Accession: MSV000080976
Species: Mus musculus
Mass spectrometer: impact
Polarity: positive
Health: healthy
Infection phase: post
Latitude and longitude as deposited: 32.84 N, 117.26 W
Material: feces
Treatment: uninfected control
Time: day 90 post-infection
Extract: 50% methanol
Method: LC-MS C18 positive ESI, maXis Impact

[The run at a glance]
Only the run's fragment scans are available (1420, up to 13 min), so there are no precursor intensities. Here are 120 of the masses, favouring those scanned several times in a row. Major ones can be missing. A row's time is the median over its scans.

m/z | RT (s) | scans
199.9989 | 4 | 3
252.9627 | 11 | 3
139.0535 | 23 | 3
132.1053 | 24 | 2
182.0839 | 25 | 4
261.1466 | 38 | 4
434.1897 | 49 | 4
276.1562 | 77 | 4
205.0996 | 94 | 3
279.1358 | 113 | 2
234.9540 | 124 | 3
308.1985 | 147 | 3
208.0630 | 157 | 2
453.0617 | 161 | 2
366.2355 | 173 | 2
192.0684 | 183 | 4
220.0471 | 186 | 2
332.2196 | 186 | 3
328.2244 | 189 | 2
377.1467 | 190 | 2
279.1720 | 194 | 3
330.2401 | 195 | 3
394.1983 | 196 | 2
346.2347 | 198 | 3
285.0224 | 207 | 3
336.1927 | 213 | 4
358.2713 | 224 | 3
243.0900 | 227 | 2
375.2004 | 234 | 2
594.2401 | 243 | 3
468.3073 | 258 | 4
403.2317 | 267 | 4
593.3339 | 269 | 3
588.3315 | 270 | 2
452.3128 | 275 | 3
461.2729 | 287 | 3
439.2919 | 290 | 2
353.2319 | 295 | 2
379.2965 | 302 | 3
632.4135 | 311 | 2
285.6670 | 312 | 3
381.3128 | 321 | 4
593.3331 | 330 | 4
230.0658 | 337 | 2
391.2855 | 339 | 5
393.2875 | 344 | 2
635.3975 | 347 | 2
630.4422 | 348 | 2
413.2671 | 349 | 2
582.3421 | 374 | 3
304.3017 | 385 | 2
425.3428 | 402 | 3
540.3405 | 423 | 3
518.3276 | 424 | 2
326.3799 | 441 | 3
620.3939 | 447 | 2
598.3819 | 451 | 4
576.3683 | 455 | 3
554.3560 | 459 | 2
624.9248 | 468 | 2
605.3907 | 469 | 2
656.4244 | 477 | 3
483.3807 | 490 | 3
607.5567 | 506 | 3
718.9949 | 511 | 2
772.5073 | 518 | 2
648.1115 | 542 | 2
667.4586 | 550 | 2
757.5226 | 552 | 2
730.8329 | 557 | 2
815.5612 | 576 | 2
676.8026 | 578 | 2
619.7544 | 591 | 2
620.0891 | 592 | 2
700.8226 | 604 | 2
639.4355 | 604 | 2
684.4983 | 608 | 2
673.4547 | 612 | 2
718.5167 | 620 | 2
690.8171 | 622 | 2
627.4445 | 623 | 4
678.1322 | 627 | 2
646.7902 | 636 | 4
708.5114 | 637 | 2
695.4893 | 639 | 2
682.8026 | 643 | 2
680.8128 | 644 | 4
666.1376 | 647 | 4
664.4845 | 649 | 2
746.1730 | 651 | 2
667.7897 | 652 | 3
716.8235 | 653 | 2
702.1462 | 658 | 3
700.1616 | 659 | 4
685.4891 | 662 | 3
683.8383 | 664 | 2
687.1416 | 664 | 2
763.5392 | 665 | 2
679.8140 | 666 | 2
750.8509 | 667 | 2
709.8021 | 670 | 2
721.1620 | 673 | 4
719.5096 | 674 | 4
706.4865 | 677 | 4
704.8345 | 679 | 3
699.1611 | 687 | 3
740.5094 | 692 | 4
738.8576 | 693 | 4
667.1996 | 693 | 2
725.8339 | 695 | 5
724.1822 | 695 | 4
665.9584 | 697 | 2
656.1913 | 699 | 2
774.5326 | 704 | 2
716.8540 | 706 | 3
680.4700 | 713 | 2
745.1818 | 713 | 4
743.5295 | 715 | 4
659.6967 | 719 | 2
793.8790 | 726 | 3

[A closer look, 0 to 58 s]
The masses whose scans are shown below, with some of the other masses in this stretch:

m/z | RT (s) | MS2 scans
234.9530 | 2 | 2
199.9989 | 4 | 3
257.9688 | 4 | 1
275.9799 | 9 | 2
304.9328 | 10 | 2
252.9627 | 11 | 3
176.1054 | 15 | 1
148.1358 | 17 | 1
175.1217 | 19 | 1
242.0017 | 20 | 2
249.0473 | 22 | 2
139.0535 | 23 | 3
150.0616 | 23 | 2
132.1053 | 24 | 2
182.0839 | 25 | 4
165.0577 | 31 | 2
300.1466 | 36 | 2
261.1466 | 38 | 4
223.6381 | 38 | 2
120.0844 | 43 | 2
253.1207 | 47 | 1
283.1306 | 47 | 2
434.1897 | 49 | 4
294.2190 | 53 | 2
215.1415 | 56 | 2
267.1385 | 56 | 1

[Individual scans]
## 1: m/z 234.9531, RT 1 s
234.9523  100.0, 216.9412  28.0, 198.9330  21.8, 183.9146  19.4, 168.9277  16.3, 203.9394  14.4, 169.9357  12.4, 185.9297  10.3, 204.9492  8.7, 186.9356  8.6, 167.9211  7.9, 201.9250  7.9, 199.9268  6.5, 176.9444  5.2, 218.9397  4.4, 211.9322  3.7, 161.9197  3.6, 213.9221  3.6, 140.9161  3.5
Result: Likely inorganic or metal-containing ion. (p = 0.80)

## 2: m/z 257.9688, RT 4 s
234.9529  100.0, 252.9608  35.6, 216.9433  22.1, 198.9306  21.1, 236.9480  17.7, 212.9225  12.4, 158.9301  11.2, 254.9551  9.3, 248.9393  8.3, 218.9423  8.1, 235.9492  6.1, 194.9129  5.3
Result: Likely inorganic or metal-containing ion. (p = 0.80)

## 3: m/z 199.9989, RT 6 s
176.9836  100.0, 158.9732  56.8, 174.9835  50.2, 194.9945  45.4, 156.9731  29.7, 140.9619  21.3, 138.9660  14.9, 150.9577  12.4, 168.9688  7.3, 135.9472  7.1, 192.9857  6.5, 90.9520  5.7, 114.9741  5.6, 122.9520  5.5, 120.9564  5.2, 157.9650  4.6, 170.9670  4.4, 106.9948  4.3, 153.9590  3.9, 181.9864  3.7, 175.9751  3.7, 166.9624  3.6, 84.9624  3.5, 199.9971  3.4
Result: Likely inorganic or metal-containing ion. (p = 0.80)

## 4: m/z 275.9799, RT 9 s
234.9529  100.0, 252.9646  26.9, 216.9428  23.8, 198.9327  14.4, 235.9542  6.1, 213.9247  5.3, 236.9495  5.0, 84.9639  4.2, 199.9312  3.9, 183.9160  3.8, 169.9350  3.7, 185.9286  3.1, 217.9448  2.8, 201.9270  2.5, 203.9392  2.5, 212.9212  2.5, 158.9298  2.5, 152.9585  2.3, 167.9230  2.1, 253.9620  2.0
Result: Likely inorganic or metal-containing ion. (p = 0.80)

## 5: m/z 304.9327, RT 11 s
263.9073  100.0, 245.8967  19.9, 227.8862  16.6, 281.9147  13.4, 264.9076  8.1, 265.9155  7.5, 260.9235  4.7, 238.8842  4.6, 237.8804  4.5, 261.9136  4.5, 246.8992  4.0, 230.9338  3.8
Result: Likely inorganic or metal-containing ion. (p = 0.80)

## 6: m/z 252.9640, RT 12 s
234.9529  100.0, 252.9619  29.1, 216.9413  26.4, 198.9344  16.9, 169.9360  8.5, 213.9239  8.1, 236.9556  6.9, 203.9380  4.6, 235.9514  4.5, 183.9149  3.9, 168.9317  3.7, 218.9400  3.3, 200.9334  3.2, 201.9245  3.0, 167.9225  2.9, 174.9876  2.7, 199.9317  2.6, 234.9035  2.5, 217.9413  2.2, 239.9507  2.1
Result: Likely inorganic or metal-containing ion. (p = 0.80)

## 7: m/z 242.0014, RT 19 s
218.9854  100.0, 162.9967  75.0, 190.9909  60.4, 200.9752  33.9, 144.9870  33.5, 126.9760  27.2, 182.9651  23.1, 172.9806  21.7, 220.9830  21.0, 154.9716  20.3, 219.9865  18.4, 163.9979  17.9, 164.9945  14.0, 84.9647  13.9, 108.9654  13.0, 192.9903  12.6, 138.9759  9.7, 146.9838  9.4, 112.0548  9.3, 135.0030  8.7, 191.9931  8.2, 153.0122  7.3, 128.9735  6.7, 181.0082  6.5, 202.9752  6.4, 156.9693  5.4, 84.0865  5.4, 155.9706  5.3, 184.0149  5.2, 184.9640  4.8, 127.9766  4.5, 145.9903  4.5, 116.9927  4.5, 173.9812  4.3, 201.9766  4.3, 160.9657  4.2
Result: Likely inorganic or metal-containing ion. (p = 0.80)

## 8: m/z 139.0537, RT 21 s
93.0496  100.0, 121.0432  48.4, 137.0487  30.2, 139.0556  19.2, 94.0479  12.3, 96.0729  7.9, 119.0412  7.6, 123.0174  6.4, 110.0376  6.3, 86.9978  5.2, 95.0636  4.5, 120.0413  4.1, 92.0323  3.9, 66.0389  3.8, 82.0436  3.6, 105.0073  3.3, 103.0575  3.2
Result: Mass differences fit H2O to 121.0432, CH2O2 to 93.0496. No formula scored well. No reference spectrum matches.

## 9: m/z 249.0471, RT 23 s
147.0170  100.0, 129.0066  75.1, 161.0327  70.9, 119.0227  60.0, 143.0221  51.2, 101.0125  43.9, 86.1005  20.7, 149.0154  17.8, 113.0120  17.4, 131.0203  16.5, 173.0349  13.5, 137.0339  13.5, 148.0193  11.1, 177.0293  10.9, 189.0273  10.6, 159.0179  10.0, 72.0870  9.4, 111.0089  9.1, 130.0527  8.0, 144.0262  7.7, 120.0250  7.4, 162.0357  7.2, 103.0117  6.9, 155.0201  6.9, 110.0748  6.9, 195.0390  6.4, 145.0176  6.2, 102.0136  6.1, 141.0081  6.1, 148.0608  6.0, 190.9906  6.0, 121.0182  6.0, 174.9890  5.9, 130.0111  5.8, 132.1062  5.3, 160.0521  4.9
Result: Likely calcium adduct ion: CaC11H14N2Cl+. (p = 0.58)

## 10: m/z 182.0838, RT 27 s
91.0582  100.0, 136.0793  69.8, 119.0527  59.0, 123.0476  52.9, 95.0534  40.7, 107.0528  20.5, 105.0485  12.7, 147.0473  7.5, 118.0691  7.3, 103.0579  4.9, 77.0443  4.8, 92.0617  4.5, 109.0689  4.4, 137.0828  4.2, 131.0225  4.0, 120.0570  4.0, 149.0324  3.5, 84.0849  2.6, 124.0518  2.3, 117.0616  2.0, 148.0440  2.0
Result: Mass differences fit CH2O2 to 136.0793, C2H5NO2 to 107.0528. Candidate ion formulas, none certain: C6H16NO3S+, score 0.56. Top candidate: [M+H]+ of C6H15NO3S. Assuming C6H16NO3S+: fragment formulas: 136.0793 C5H14NOS+, 123.0476 C4H11O2S+, 119.0527 C5H11OS+, 118.0691 C5H12NS+, 107.0528 C4H11OS+, 103.0579 C5H11S+, 91.0582 C4H11S+. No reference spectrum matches.

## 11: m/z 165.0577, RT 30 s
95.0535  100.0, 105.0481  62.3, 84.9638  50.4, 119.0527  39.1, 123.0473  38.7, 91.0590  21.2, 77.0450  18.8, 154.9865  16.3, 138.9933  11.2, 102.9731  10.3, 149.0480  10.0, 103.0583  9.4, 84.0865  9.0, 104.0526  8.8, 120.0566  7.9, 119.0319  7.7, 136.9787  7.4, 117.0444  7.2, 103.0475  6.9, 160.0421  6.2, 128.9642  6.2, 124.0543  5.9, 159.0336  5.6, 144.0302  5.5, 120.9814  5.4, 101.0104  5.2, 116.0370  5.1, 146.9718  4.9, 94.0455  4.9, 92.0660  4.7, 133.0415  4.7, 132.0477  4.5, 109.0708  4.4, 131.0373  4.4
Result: Mass differences fit C2H2O to 123.0473, CH2O2 to 119.0527, C2H2O3 to 91.0590. No formula scored well. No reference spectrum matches.

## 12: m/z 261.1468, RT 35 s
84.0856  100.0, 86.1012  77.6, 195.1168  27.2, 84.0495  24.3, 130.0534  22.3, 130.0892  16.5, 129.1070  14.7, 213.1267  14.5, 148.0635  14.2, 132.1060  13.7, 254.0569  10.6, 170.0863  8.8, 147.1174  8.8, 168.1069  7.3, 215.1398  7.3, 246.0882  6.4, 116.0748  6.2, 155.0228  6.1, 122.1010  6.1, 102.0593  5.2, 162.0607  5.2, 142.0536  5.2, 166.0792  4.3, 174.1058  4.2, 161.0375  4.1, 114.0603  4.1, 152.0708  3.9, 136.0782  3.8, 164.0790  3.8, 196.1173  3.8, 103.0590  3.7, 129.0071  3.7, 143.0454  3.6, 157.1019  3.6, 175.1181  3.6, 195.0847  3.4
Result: Tentative composition C11H21N2O5+. This scan alone may not settle the call. Some main peaks are unassigned, so the spectrum may be mixed.

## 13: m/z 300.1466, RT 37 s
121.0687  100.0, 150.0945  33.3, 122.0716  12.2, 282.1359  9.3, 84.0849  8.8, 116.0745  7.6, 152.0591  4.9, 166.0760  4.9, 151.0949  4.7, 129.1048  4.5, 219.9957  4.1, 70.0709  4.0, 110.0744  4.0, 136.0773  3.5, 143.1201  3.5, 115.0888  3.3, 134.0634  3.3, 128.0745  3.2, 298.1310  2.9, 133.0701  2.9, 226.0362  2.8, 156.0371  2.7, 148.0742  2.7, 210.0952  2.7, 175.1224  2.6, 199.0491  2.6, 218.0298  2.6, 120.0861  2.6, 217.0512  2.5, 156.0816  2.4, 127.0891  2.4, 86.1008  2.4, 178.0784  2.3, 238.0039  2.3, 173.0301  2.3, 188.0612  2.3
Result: Tentative composition C14H22NO6+. This scan alone may not settle the call. Some main peaks are unassigned, so the spectrum may be mixed.

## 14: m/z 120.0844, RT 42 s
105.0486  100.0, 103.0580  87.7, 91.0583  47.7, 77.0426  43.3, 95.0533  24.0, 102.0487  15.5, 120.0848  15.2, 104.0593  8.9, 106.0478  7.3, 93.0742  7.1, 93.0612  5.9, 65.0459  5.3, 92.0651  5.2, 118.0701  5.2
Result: Tentative composition C5H14NS+. This spectrum alone may not be enough to confirm it. (p = 0.80).
Peak formulas, by exact mass: 77.0426: C3H9S+ loss of C2H5N; 91.0583: C4H11S+ loss of CH3N; 103.0580: C5H11S+ loss of NH3; 120.0848: precursor

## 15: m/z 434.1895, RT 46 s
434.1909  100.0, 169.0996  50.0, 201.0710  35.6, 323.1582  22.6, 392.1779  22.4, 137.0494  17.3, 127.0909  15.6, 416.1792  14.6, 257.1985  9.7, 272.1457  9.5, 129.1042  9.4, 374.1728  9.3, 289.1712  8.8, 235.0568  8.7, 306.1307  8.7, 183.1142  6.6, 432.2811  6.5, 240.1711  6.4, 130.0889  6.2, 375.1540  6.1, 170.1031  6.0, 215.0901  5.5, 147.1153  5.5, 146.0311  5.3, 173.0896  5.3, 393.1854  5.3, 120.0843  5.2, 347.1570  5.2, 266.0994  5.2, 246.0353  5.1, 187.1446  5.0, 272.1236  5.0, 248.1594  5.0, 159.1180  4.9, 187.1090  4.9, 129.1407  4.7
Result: C17H32N5O4S2+; most likely C17H31N5O4S2 as [M+H]+. No structure assigned. This scan alone may not settle the call. (p = 0.81).
Peak formulas, by exact mass: 120.0843: C5H14NS+; 129.1042: C6H13N2O+; 129.1407: C7H17N2+; 147.1153: C6H15N2O2+; 159.1180: C12H15+; 169.0996: C8H13N2O2+; 183.1142: C9H15N2O2+; 187.1090: C8H15N2O3+; 215.0901: C14H15S+; 235.0568: C11H11N2O2S+; 240.1711: C12H22N3O2+; 257.1985: C12H25N4O2+; 266.0994: C12H16N3O2S+; 272.1457: C12H22N3O2S+; 289.1712: C12H25N4O2S+; 306.1307: C15H20N3O2S+; 347.1570: C17H23N4O2S+; 374.1728: C15H28N5O2S2+ loss of C2H4O2; 375.1540: C15H27N4O3S2+ loss of C2H5NO; 416.1792: C17H30N5O3S2+ loss of H2O; 434.1909: precursor

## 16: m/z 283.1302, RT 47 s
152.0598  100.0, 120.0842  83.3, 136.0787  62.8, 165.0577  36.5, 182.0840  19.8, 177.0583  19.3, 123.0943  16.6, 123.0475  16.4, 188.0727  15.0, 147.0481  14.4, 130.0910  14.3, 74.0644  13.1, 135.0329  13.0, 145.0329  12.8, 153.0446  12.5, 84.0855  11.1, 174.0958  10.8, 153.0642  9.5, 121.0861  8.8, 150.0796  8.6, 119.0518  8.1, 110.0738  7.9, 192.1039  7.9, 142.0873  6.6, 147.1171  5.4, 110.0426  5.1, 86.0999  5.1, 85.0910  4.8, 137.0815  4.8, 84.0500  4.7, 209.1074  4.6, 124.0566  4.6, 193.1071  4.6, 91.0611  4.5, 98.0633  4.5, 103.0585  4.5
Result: Tentative composition C13H19N2O5+. Some main peaks are unassigned, so the spectrum may be mixed.

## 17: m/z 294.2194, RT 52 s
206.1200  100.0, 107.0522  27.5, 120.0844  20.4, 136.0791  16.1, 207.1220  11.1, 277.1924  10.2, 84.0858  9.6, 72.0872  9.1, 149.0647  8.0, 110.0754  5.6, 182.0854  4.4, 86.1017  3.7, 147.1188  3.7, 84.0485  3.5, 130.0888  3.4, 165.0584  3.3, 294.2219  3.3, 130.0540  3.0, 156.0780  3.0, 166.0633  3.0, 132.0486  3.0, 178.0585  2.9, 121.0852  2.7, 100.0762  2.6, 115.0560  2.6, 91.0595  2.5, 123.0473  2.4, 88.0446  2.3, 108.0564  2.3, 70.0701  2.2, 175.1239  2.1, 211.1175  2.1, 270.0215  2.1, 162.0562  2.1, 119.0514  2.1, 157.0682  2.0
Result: Tentative composition C16H28N3O2+. (p = 0.57).
Possible structures for C16H27N3O2 [M+H]+ (probability): NCCCCNCCCNC(=O)CCc1ccc(O)cc1 (in silico): 14%; other: 86%
Peak formulas, by exact mass: 206.1200: C12H16NO2+ loss of C4H12N2; 277.1924: C16H25N2O2+ loss of NH3; 294.2219: precursor

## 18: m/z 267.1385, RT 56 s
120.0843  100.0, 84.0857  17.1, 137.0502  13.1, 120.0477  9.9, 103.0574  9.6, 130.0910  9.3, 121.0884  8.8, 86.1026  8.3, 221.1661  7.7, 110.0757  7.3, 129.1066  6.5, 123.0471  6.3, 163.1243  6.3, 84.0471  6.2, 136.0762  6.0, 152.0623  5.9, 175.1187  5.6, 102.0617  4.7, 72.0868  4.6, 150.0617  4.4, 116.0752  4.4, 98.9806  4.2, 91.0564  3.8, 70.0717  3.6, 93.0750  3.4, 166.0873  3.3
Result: Tentative composition C18H19O2+. This spectrum alone may not be enough to confirm it. Some main peaks are unassigned, so the spectrum may be mixed.

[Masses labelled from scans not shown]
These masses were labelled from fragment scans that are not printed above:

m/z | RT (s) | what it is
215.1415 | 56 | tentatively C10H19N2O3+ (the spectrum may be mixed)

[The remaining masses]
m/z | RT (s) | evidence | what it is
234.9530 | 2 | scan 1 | probably an inorganic or metal-containing ion
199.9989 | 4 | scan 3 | probably an inorganic or metal-containing ion
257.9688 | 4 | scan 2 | probably an inorganic or metal-containing ion
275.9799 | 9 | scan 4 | probably an inorganic or metal-containing ion
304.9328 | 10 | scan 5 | probably an inorganic or metal-containing ion
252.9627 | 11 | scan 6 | probably an inorganic or metal-containing ion
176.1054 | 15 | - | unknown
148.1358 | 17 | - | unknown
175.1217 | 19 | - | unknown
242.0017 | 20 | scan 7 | probably an inorganic or metal-containing ion
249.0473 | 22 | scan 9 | probably a calcium adduct ion
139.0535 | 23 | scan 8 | unknown
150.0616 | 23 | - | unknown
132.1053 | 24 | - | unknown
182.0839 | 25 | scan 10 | unknown
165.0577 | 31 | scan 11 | unknown
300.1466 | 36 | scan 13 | tentatively C14H22NO6+ (the spectrum may be mixed)
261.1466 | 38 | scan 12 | tentatively C11H21N2O5+ (the spectrum may be mixed)
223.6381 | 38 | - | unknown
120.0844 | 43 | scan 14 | tentatively C5H14NS+
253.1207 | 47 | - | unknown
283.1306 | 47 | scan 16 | tentatively C13H19N2O5+ (the spectrum may be mixed)
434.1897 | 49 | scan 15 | probably C17H31N5O4S2 [M+H]+
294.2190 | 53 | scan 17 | tentatively C16H28N3O2+
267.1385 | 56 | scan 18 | tentatively C18H19O2+ (the spectrum may be mixed)